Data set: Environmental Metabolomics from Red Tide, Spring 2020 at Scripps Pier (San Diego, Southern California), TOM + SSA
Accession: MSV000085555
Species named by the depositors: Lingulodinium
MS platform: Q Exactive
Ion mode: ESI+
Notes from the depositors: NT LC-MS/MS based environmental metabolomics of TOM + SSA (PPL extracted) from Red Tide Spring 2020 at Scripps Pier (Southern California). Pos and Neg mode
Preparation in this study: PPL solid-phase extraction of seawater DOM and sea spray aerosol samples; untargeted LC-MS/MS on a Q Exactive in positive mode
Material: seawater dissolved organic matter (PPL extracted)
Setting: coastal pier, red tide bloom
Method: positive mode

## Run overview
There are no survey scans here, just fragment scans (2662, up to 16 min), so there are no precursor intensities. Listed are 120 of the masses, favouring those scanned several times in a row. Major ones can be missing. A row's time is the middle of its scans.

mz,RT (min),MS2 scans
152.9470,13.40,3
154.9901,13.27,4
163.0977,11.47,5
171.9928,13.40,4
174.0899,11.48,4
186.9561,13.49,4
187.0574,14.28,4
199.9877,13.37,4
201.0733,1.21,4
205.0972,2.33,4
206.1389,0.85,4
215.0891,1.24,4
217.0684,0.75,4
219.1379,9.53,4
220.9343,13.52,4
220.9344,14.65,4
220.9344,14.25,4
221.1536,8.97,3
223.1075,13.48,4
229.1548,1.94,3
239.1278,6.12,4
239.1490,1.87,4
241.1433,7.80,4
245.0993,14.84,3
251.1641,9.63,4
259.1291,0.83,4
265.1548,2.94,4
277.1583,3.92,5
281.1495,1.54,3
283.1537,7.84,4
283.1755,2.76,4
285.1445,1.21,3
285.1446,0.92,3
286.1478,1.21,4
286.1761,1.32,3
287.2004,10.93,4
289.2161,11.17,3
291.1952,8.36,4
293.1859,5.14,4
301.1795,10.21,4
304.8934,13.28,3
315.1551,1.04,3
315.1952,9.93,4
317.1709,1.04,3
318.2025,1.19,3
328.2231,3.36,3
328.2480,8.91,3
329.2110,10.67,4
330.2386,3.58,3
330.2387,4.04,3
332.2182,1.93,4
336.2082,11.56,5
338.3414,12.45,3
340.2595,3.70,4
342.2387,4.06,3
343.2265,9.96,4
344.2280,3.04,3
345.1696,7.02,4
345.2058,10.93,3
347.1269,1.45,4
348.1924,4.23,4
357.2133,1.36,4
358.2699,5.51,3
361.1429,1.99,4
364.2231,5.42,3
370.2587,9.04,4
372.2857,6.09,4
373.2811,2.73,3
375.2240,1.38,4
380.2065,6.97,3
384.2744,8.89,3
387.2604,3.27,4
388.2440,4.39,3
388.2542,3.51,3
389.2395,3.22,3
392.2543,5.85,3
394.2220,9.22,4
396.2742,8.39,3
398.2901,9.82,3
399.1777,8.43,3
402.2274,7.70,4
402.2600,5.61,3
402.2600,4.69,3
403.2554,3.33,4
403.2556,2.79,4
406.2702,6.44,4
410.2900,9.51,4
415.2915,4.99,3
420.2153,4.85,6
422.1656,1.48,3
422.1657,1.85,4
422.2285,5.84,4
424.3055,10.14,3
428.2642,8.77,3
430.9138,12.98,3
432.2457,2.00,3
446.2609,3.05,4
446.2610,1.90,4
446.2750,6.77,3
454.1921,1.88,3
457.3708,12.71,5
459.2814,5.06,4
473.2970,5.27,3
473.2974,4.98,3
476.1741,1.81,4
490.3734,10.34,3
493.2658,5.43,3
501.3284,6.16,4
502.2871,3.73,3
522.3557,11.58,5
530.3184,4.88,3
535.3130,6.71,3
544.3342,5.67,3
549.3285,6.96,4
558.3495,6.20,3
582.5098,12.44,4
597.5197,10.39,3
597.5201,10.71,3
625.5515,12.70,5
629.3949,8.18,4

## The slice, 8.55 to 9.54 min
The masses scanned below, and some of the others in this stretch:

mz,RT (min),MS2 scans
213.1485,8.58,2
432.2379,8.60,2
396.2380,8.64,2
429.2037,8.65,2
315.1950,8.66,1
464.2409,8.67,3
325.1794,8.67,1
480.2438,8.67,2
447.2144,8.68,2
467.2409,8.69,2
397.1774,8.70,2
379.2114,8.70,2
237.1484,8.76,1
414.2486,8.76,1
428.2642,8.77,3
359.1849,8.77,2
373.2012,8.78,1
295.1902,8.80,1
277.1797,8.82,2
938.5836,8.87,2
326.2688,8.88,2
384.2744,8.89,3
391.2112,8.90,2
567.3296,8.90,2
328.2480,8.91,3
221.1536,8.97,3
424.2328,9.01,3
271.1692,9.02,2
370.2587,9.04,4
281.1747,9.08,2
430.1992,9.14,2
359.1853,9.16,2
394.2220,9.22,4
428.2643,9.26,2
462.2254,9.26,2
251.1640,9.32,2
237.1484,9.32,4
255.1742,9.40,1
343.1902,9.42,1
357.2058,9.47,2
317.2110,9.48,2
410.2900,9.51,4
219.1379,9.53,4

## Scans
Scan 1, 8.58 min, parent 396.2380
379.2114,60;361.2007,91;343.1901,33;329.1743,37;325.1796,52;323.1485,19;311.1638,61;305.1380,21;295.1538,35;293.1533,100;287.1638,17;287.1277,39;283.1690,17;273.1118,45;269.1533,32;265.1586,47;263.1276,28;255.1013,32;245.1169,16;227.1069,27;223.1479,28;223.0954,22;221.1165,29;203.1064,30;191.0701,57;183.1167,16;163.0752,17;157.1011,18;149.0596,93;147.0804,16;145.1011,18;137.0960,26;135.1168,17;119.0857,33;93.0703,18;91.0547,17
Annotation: Ion C21H34NO6+, likely [M+NH4]+ of C21H30O6; structure open.
Fragment ions:
  91.0547: C7H7+
  93.0703: C7H9+
  119.0857: C9H11+
  135.1168: C10H15+
  137.0960: C9H13O+
  145.1011: C11H13+
  147.0804: C10H11O+
  149.0596: C9H9O2+
  157.1011: C12H13+
  163.0752: C10H11O2+
  183.1167: C14H15+
  191.0701: C11H11O3+
  203.1064: C13H15O2+ (C8H19NO4 lost)
  221.1165: C13H17O3+ (C8H17NO3 lost)
  263.1276: C15H19O4+ (C6H15NO2 lost)
  265.1586: C19H21O+
  269.1533: C18H21O2+
  283.1690: C19H23O2+
  287.1638: C18H23O3+
  293.1533: C20H21O2+
  295.1538: C16H23O5+ (C5H11NO lost)
  311.1638: C20H23O3+
  323.1485: C17H23O6+ (C4H11N lost)
  325.1796: C21H25O3+
  329.1743: C20H25O4+
  343.1901: C21H27O4+ (2 H2O + NH3 lost)
  361.2007: C21H29O5+ (H2O + NH3 lost)
  379.2114: C21H31O6+ (NH3 lost)

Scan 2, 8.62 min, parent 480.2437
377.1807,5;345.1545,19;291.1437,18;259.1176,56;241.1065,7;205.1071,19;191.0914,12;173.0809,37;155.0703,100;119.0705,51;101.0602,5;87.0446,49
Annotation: Ion C21H38NO11+, likely [M+NH4]+ of C21H34O11; structure open. Likely class: Carboxylic acids and derivatives.
Fragment ions:
  87.0446: C4H7O2+
  101.0602: C5H9O2+
  119.0705: C5H11O3+
  155.0703: C8H11O3+
  173.0809: C8H13O4+
  191.0914: C8H15O5+
  205.1071: C9H17O5+
  241.1065: C12H17O5+
  259.1176: C12H19O6+
  291.1437: C13H23O7+ (C8H15NO4 lost)
  345.1545: C16H25O8+ (C5H13NO3 lost)
  377.1807: C17H29O9+ (C4H9NO2 lost)
Possible structures for C21H34O11 [M+NH4]+ (probability):
  COC(=O)CC(C)OC(=O)CC(C)OC(=O)CC(C)OC(=O)CC(C)OC(=O)CC(C)O (in silico) (0.18)
  not listed (0.82)

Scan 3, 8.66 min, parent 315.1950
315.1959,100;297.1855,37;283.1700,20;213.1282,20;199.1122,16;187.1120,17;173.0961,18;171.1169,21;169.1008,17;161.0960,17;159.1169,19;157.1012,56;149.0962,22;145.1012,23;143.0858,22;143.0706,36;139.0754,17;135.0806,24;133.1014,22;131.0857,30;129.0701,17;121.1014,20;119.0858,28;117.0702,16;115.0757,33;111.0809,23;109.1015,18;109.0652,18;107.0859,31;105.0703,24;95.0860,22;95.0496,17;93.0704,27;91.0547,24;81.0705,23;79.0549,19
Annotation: Composition C20H27O3+; not identified further.
Fragment ions:
  79.0549: C6H7+
  81.0705: C6H9+
  91.0547: C7H7+
  93.0704: C7H9+
  95.0496: C6H7O+
  95.0860: C7H11+
  105.0703: C8H9+
  107.0859: C8H11+
  109.0652: C7H9O+
  109.1015: C8H13+
  111.0809: C7H11O+
  115.0757: C6H11O2+
  117.0702: C9H9+ (C11H18O3 lost)
  119.0858: C9H11+ (C11H16O3 lost)
  121.1014: C9H13+ (C11H14O3 lost)
  129.0701: C10H9+ (C10H18O3 lost)
  131.0857: C10H11+ (C10H16O3 lost)
  133.1014: C10H13+ (C10H14O3 lost)
  135.0806: C9H11O+ (C11H16O2 lost)
  139.0754: C8H11O2+ (C12H16O lost)
  143.0706: C7H11O3+ (C13H16 lost)
  143.0858: C11H11+ (C9H16O3 lost)
  145.1012: C11H13+ (C9H14O3 lost)
  149.0962: C10H13O+ (C10H14O2 lost)
  157.1012: C12H13+ (C8H14O3 lost)
  159.1169: C12H15+ (C8H12O3 lost)
  161.0960: C11H13O+ (C9H14O2 lost)
  169.1008: C13H13+ (C7H14O3 lost)
  171.1169: C13H15+ (C7H12O3 lost)
  173.0961: C12H13O+ (C8H14O2 lost)
  187.1120: C13H15O+ (C7H12O2 lost)
  199.1122: C14H15O+ (C6H12O2 lost)
  213.1282: C15H17O+ (C5H10O2 lost)
  283.1700: C19H23O2+ (CH4O lost)
  297.1855: C20H25O2+ (H2O lost)
  315.1959: precursor

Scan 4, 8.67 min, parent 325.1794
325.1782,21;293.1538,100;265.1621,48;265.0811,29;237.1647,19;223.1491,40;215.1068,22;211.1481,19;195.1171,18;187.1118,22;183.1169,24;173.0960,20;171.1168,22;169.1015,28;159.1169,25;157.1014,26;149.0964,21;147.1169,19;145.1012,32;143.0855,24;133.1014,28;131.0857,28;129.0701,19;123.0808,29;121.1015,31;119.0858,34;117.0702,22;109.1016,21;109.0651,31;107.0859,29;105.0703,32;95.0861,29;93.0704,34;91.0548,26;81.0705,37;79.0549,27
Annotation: Composition C21H25O3+; not identified further. This ion alone may not settle the call.
Fragment ions:
  79.0549: C6H7+
  81.0705: C6H9+
  91.0548: C7H7+
  93.0704: C7H9+
  95.0861: C7H11+
  105.0703: C8H9+
  107.0859: C8H11+
  109.0651: C7H9O+
  109.1016: C8H13+
  117.0702: C9H9+
  119.0858: C9H11+
  121.1015: C9H13+
  123.0808: C8H11O+
  129.0701: C10H9+ (C11H16O3 lost)
  131.0857: C10H11+ (C11H14O3 lost)
  133.1014: C10H13+ (C11H12O3 lost)
  143.0855: C11H11+ (C10H14O3 lost)
  145.1012: C11H13+ (C10H12O3 lost)
  147.1169: C11H15+ (C10H10O3 lost)
  149.0964: C10H13O+ (C11H12O2 lost)
  157.1014: C12H13+ (C9H12O3 lost)
  159.1169: C12H15+ (C9H10O3 lost)
  169.1015: C13H13+ (C8H12O3 lost)
  171.1168: C13H15+ (C8H10O3 lost)
  173.0960: C12H13O+ (C9H12O2 lost)
  183.1169: C14H15+ (C7H10O3 lost)
  187.1118: C13H15O+ (C8H10O2 lost)
  195.1171: C15H15+ (C6H10O3 lost)
  211.1481: C16H19+ (C5H6O3 lost)
  215.1068: C14H15O2+ (C7H10O lost)
  223.1491: C17H19+ (C4H6O3 lost)
  237.1647: C18H21+ (C3H4O3 lost)
  293.1538: C20H21O2+ (CH4O lost)
  325.1782: precursor

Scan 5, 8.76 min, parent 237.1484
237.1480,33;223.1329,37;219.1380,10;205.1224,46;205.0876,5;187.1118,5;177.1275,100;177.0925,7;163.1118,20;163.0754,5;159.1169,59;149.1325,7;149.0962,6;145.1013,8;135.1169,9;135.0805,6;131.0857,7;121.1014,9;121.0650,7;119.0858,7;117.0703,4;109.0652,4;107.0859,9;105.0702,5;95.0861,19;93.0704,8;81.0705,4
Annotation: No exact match. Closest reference: Methyl jasmonate, CCC=CCC1C(=O)CCC1CC(=O)OC ([M+H]+ 225.1485), shifted by +12.0000 (+C). 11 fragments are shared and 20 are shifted. Formula C14H20O3, [M+H]+. The link is tentative.
Fragment ions:
  81.0705: C6H9+ (C8H12O3 lost)
  93.0704: C7H9+ (C7H12O3 lost)
  95.0861: C7H11+ (C7H10O3 lost)
  105.0702: C8H9+ (C6H12O3 lost)
  107.0859: C8H11+ (C6H10O3 lost)
  109.0652: C7H9O+ (C7H12O2 lost)
  117.0703: C9H9+ (C5H12O3 lost)
  119.0858: C9H11+ (C5H10O3 lost)
  121.0650: C8H9O+ (C6H12O2 lost)
  121.1014: C9H13+ (C5H8O3 lost)
  131.0857: C10H11+ (C4H10O3 lost)
  135.0805: C9H11O+ (C5H10O2 lost)
  135.1169: C10H15+ (C4H6O3 lost)
  145.1013: C11H13+ (C3H8O3 lost)
  149.0962: C10H13O+ (C4H8O2 lost)
  149.1325: C11H17+ (C3H4O3 lost)
  159.1169: C12H15+ (C2H6O3 lost)
  163.0754: C10H11O2+ (C4H10O lost)
  163.1118: C11H15O+ (C3H6O2 lost)
  177.1275: C12H17O+ (C2H4O2 lost)
  187.1118: C13H15O+
  205.1224: C13H17O2+ (CH4O lost)
  219.1380: C14H19O2+ (H2O lost)
  237.1480: precursor

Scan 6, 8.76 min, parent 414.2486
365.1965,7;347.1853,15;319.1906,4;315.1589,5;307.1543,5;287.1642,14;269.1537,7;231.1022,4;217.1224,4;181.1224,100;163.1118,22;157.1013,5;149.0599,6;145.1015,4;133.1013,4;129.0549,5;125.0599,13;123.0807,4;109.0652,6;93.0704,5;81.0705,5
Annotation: Ion C21H36NO7+, likely [M+NH4]+ of C21H32O7; structure open.
Fragment ions:
  81.0705: C6H9+
  93.0704: C7H9+
  109.0652: C7H9O+
  123.0807: C8H11O+
  125.0599: C7H9O2+
  129.0549: C6H9O3+
  133.1013: C10H13+
  145.1015: C11H13+
  149.0599: C9H9O2+
  157.1013: C12H13+
  163.1118: C11H15O+
  181.1224: C11H17O2+
  217.1224: C14H17O2+
  269.1537: C18H21O2+
  287.1642: C18H23O3+
  315.1589: C19H23O4+
  319.1906: C19H27O4+
  347.1853: C20H27O5+
  365.1965: C20H29O6+

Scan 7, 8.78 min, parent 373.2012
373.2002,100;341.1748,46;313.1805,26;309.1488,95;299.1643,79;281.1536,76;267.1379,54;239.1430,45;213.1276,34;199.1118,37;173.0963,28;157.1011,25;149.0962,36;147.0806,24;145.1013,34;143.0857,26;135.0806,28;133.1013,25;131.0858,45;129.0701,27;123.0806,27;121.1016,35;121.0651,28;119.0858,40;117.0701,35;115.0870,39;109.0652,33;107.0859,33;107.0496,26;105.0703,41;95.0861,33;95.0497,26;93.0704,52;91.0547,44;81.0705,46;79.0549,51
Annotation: Composition C22H29O5+; not identified further.
Fragment ions:
  79.0549: C6H7+
  81.0705: C6H9+
  91.0547: C7H7+
  93.0704: C7H9+
  95.0497: C6H7O+
  95.0861: C7H11+
  105.0703: C8H9+
  107.0496: C7H7O+
  107.0859: C8H11+
  109.0652: C7H9O+
  117.0701: C9H9+
  119.0858: C9H11+
  121.0651: C8H9O+
  121.1016: C9H13+
  123.0806: C8H11O+
  129.0701: C10H9+
  131.0858: C10H11+
  133.1013: C10H13+
  135.0806: C9H11O+
  143.0857: C11H11+
  145.1013: C11H13+
  147.0806: C10H11O+
  149.0962: C10H13O+
  157.1011: C12H13+
  173.0963: C12H13O+
  199.1118: C14H15O+ (C8H14O4 lost)
  213.1276: C15H17O+ (C7H12O4 lost)
  239.1430: C17H19O+ (C5H10O4 lost)
  267.1379: C18H19O2+ (C4H10O3 lost)
  281.1536: C19H21O2+ (C3H8O3 lost)
  299.1643: C19H23O3+ (C3H6O2 lost)
  309.1488: C20H21O3+
  313.1805: C20H25O3+ (C2H4O2 lost)
  341.1748: C21H25O4+ (CH4O lost)
  373.2002: precursor

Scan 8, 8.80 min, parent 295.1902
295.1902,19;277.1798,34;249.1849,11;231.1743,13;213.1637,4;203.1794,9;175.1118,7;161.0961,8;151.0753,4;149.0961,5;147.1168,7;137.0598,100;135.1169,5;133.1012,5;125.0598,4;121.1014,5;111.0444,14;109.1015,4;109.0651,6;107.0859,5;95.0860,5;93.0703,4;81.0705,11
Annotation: Composition C17H27O4+; not identified further.
Fragment ions:
  81.0705: C6H9+
  93.0703: C7H9+
  95.0860: C7H11+
  107.0859: C8H11+ (C9H16O4 lost)
  109.0651: C7H9O+ (C10H18O3 lost)
  109.1015: C8H13+ (C9H14O4 lost)
  111.0444: C6H7O2+ (C11H20O2 lost)
  121.1014: C9H13+ (C8H14O4 lost)
  125.0598: C7H9O2+ (C10H18O2 lost)
  133.1012: C10H13+ (C7H14O4 lost)
  135.1169: C10H15+ (C7H12O4 lost)
  137.0598: C8H9O2+ (C9H18O2 lost)
  147.1168: C11H15+ (C6H12O4 lost)
  149.0961: C10H13O+ (C7H14O3 lost)
  151.0753: C9H11O2+ (C8H16O2 lost)
  161.0961: C11H13O+ (C6H14O3 lost)
  175.1118: C12H15O+ (C5H12O3 lost)
  203.1794: C15H23+ (C2H4O4 lost)
  213.1637: C16H21+
  231.1743: C16H23O+ (CH2O2 + H2O lost)
  249.1849: C16H25O2+ (CH2O2 lost)
  277.1798: C17H25O3+ (H2O lost)
  295.1902: precursor

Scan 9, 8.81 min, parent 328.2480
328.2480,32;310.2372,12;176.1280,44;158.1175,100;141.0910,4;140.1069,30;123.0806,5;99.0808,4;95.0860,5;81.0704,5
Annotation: Level 2: C18H33NO4 | [M+H]+ | CC(C)CC1NC(=O)CCCCCCCC(C)OC(=O)CC1O Stereochemistry is not determined.
Fragment ions:
  123.0806: C8H11O+
  140.1069: C8H14NO+ (C10H20O3 lost)
  158.1175: C8H16NO2+ (C10H18O2 lost)
  176.1280: C8H18NO3+ (C10H16O lost)
  310.2372: C18H32NO3+ (H2O lost)
  328.2480: precursor

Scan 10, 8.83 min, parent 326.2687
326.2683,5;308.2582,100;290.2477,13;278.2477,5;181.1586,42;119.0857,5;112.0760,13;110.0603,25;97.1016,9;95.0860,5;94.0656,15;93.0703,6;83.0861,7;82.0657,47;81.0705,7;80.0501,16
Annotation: Composition C19H36NO3+; not identified further.
Fragment ions:
  80.0501: C5H6N+
  81.0705: C6H9+
  82.0657: C5H8N+
  83.0861: C6H11+
  93.0703: C7H9+
  94.0656: C6H8N+
  95.0860: C7H11+
  97.1016: C7H13+
  110.0603: C6H8NO+
  112.0760: C6H10NO+
  119.0857: C9H11+
  181.1586: C12H21O+ (C7H15NO2 lost)
  278.2477: C18H32NO+ (CH4O2 lost)
  290.2477: C19H32NO+ (2 H2O lost)
  308.2582: C19H34NO2+ (H2O lost)
  326.2683: precursor

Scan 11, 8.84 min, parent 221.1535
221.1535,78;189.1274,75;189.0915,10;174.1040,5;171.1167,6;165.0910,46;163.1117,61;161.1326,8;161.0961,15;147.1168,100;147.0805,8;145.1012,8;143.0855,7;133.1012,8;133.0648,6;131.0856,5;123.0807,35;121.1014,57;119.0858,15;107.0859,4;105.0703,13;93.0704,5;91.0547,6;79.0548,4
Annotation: Composition C14H21O2+; not identified further.
Fragment ions:
  79.0548: C6H7+ (C8H14O2 lost)
  91.0547: C7H7+ (C7H14O2 lost)
  93.0704: C7H9+ (C7H12O2 lost)
  105.0703: C8H9+ (C6H12O2 lost)
  107.0859: C8H11+ (C6H10O2 lost)
  119.0858: C9H11+ (C5H10O2 lost)
  121.1014: C9H13+ (C5H8O2 lost)
  123.0807: C8H11O+ (C6H10O lost)
  131.0856: C10H11+ (C4H10O2 lost)
  133.0648: C9H9O+ (C5H12O lost)
  133.1012: C10H13+ (C4H8O2 lost)
  143.0855: C11H11+
  145.1012: C11H13+ (C3H8O2 lost)
  147.0805: C10H11O+ (C4H10O lost)
  147.1168: C11H15+ (C3H6O2 lost)
  161.0961: C11H13O+ (C3H8O lost)
  161.1326: C12H17+ (C2H4O2 lost)
  163.1117: C11H15O+ (C3H6O lost)
  165.0910: C10H13O2+ (C4H8 lost)
  171.1167: C13H15+
  189.1274: C13H17O+ (CH4O lost)
  221.1535: precursor

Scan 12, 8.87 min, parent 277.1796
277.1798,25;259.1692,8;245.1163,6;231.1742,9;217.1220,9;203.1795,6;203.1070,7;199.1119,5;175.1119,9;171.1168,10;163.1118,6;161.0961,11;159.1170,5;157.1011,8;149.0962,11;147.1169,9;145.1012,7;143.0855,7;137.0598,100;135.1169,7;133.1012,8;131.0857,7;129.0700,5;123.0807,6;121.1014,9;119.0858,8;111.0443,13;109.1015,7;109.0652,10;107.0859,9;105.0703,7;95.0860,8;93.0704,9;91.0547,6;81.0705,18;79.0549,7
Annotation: Composition C17H25O3+; not identified further.
Fragment ions:
  79.0549: C6H7+ (C11H18O3 lost)
  81.0705: C6H9+ (C11H16O3 lost)
  91.0547: C7H7+ (C10H18O3 lost)
  93.0704: C7H9+ (C10H16O3 lost)
  95.0860: C7H11+ (C10H14O3 lost)
  105.0703: C8H9+ (C9H16O3 lost)
  107.0859: C8H11+ (C9H14O3 lost)
  109.0652: C7H9O+ (C10H16O2 lost)
  109.1015: C8H13+ (C9H12O3 lost)
  111.0443: C6H7O2+ (C11H18O lost)
  119.0858: C9H11+ (C8H14O3 lost)
  121.1014: C9H13+ (C8H12O3 lost)
  123.0807: C8H11O+ (C9H14O2 lost)
  129.0700: C10H9+ (C7H16O3 lost)
  131.0857: C10H11+ (C7H14O3 lost)
  133.1012: C10H13+ (C7H12O3 lost)
  135.1169: C10H15+ (C7H10O3 lost)
  137.0598: C8H9O2+ (C9H16O lost)
  143.0855: C11H11+ (C6H14O3 lost)
  145.1012: C11H13+ (C6H12O3 lost)
  147.1169: C11H15+ (C6H10O3 lost)
  149.0962: C10H13O+ (C7H12O2 lost)
  157.1011: C12H13+ (C5H12O3 lost)
  159.1170: C12H15+ (C5H10O3 lost)
  161.0961: C11H13O+ (C6H12O2 lost)
  163.1118: C11H15O+ (C6H10O2 lost)
  171.1168: C13H15+ (C4H10O3 lost)
  175.1119: C12H15O+ (C5H10O2 lost)
  199.1119: C14H15O+
  203.1070: C13H15O2+ (C4H10O lost)
  203.1795: C15H23+ (C2H2O3 lost)
  217.1220: C14H17O2+ (C3H8O lost)
  231.1742: C16H23O+ (CH2O2 lost)
  259.1692: C17H23O2+ (H2O lost)
  277.1798: precursor

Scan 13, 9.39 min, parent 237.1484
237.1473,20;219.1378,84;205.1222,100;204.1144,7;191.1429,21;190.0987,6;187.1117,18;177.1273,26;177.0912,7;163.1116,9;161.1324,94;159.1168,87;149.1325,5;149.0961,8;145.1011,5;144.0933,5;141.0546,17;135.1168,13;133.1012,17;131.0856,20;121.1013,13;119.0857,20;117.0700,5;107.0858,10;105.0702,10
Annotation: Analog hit: Methyl jasmonate | CCC=CCC1C(=O)CCC1CC(=O)OC | [M+H]+ | delta +12.0000 | +C. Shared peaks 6, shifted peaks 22. Formula C14H20O3, [M+H]+. Treat the relationship as a lead only.
Fragment ions:
  105.0702: C8H9+ (C6H12O3 lost)
  107.0858: C8H11+ (C6H10O3 lost)
  117.0700: C9H9+ (C5H12O3 lost)
  119.0857: C9H11+ (C5H10O3 lost)
  121.1013: C9H13+ (C5H8O3 lost)
  131.0856: C10H11+ (C4H10O3 lost)
  133.1012: C10H13+ (C4H8O3 lost)
  135.1168: C10H15+ (C4H6O3 lost)
  145.1011: C11H13+ (C3H8O3 lost)
  149.0961: C10H13O+ (C4H8O2 lost)
  149.1325: C11H17+ (C3H4O3 lost)
  159.1168: C12H15+ (C2H6O3 lost)
  161.1324: C12H17+ (C2H4O3 lost)
  163.1116: C11H15O+ (C3H6O2 lost)
  177.0912: C11H13O2+ (C3H8O lost)
  177.1273: C12H17O+ (C2H4O2 lost)
  187.1117: C13H15O+
  205.1222: C13H17O2+ (CH4O lost)
  219.1378: C14H19O2+ (H2O lost)
  237.1473: precursor

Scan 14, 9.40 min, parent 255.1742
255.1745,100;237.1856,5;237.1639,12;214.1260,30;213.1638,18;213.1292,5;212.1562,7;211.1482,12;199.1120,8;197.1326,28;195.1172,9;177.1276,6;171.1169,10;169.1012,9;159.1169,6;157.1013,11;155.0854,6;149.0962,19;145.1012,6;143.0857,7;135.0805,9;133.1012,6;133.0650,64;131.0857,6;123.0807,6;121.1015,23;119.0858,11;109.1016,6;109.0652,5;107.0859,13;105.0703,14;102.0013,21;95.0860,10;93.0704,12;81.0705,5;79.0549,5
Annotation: Composition C18H23O+; not identified further.
Fragment ions:
  79.0549: C6H7+ (C12H16O lost)
  81.0705: C6H9+ (C12H14O lost)
  93.0704: C7H9+ (C11H14O lost)
  95.0860: C7H11+ (C11H12O lost)
  105.0703: C8H9+ (C10H14O lost)
  107.0859: C8H11+ (C10H12O lost)
  109.0652: C7H9O+ (C11H14 lost)
  109.1016: C8H13+ (C10H10O lost)
  119.0858: C9H11+ (C9H12O lost)
  121.1015: C9H13+ (C9H10O lost)
  123.0807: C8H11O+ (C10H12 lost)
  131.0857: C10H11+ (C8H12O lost)
  133.0650: C9H9O+ (C9H14 lost)
  133.1012: C10H13+ (C8H10O lost)
  135.0805: C9H11O+ (C9H12 lost)
  143.0857: C11H11+ (C7H12O lost)
  145.1012: C11H13+ (C7H10O lost)
  149.0962: C10H13O+ (C8H10 lost)
  155.0854: C12H11+ (C6H12O lost)
  157.1013: C12H13+ (C6H10O lost)
  159.1169: C12H15+ (C6H8O lost)
  169.1012: C13H13+ (C5H10O lost)
  171.1169: C13H15+ (C5H8O lost)
  177.1276: C12H17O+ (C6H6 lost)
  195.1172: C15H15+ (C3H8O lost)
  197.1326: C15H17+ (C3H6O lost)
  199.1120: C14H15O+ (C4H8 lost)
  211.1482: C16H19+ (C2H4O lost)
  212.1562: C16H20+•
  213.1638: C16H21+ (C2H2O lost)
  237.1639: C18H21+ (H2O lost)
  255.1745: precursor

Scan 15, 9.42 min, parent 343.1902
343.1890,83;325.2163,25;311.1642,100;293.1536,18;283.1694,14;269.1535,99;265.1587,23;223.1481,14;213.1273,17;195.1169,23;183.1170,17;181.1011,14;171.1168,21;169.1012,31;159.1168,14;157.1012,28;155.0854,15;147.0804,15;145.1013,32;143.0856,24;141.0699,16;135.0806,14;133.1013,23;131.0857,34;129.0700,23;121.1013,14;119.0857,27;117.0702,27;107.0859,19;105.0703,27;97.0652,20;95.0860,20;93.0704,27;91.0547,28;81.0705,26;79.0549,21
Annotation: Composition C21H27O4+; not identified further.
Fragment ions:
  79.0549: C6H7+
  81.0705: C6H9+
  91.0547: C7H7+
  93.0704: C7H9+
  95.0860: C7H11+
  97.0652: C6H9O+
  105.0703: C8H9+
  107.0859: C8H11+
  117.0702: C9H9+
  119.0857: C9H11+
  121.1013: C9H13+
  129.0700: C10H9+
  131.0857: C10H11+
  133.1013: C10H13+
  135.0806: C9H11O+
  141.0699: C11H9+
  143.0856: C11H11+
  145.1013: C11H13+ (C10H14O4 lost)
  147.0804: C10H11O+ (C11H16O3 lost)
  155.0854: C12H11+ (C9H16O4 lost)
  157.1012: C12H13+ (C9H14O4 lost)
  159.1168: C12H15+ (C9H12O4 lost)
  169.1012: C13H13+ (C8H14O4 lost)
  171.1168: C13H15+ (C8H12O4 lost)
  181.1011: C14H13+ (C7H14O4 lost)
  183.1170: C14H15+ (C7H12O4 lost)
  195.1169: C15H15+ (C6H12O4 lost)
  213.1273: C15H17O+ (C6H10O3 lost)
  223.1481: C17H19+ (C4H8O4 lost)
  265.1587: C19H21O+ (C2H6O3 lost)
  269.1535: C18H21O2+ (C3H6O2 lost)
  283.1694: C19H23O2+ (C2H4O2 lost)
  293.1536: C20H21O2+
  311.1642: C20H23O3+ (CH4O lost)
  343.1890: precursor

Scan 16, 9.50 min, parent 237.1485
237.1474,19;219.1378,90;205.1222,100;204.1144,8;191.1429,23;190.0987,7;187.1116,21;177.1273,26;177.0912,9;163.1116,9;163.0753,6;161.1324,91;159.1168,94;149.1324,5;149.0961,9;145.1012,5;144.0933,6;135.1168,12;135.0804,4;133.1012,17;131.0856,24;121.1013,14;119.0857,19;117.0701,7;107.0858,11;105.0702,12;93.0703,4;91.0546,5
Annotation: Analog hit: Methyl jasmonate | CCC=CCC1C(=O)CCC1CC(=O)OC | [M+H]+ | delta +12.0000 | +C. (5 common, 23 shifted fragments) Ion C14H21O3+, neutral C14H20O3. The scaffold is a hypothesis.
Fragment ions:
  91.0546: C7H7+ (C7H14O3 lost)
  93.0703: C7H9+ (C7H12O3 lost)
  105.0702: C8H9+ (C6H12O3 lost)
  107.0858: C8H11+ (C6H10O3 lost)
  117.0701: C9H9+ (C5H12O3 lost)
  119.0857: C9H11+ (C5H10O3 lost)
  121.1013: C9H13+ (C5H8O3 lost)
  131.0856: C10H11+ (C4H10O3 lost)
  133.1012: C10H13+ (C4H8O3 lost)
  135.0804: C9H11O+ (C5H10O2 lost)
  135.1168: C10H15+ (C4H6O3 lost)
  145.1012: C11H13+ (C3H8O3 lost)
  149.0961: C10H13O+ (C4H8O2 lost)
  149.1324: C11H17+ (C3H4O3 lost)
  159.1168: C12H15+ (C2H6O3 lost)
  161.1324: C12H17+ (C2H4O3 lost)
  163.0753: C10H11O2+ (C4H10O lost)
  163.1116: C11H15O+ (C3H6O2 lost)
  177.0912: C11H13O2+ (C3H8O lost)
  177.1273: C12H17O+ (C2H4O2 lost)
  187.1116: C13H15O+
  205.1222: C13H17O2+ (CH4O lost)
  219.1378: C14H19O2+ (H2O lost)
  237.1474: precursor

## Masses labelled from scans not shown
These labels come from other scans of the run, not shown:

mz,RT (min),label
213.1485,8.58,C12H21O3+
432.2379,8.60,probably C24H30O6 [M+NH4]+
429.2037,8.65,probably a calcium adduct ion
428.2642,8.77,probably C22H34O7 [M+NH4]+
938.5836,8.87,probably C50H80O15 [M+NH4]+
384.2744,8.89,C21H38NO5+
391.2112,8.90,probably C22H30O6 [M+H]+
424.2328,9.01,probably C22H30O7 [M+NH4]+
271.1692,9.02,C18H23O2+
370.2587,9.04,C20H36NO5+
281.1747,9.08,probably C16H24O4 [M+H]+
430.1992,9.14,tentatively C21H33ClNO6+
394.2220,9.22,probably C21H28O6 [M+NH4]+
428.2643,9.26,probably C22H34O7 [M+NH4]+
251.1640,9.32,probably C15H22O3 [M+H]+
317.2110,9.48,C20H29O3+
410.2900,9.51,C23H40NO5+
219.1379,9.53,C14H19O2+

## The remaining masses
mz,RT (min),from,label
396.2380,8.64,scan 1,probably C21H30O6 [M+NH4]+
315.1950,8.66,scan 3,C20H27O3+
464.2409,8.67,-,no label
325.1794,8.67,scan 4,probably C21H25O3+
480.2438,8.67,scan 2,probably C21H34O11 [M+NH4]+
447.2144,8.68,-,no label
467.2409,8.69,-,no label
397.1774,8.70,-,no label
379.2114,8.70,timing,probably [M+H]+ of the molecule that gives 396.2380 (C21H30O6)
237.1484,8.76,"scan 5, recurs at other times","probably C14H20O3 [M+H]+ (perhaps background, or a peak's tail)"
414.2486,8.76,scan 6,probably C21H32O7 [M+NH4]+
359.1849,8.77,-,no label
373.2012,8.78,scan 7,C22H29O5+
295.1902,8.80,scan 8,C17H27O4+
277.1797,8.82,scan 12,C17H25O3+
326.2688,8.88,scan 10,C19H36NO3+
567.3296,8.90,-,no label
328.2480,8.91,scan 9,"putatively CC(C)CC1NC(=O)CCCCCCCC(C)OC(=O)CC1O, C18H33NO4 [M+H]+"
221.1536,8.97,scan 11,C14H21O2+
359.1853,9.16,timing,probably [M+H-H2O]+ of the molecule that gives 394.2220 (C21H28O6)
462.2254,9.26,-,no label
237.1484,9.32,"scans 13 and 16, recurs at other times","probably C14H20O3 [M+H]+ (perhaps background, or a peak's tail)"
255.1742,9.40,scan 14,C18H23O+
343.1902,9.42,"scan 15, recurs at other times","C21H27O4+ (perhaps background, or a peak's tail)"
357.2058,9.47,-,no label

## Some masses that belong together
- At 8.64 min, 2 masses probably come from one molecule, C21H30O6: 396.2380 [M+NH4]+ and 379.2114 [M+H]+.
- At 9.22 min, 2 masses probably come from one molecule, C21H28O6: 394.2220 [M+NH4]+ and 359.1853 [M+H-H2O]+.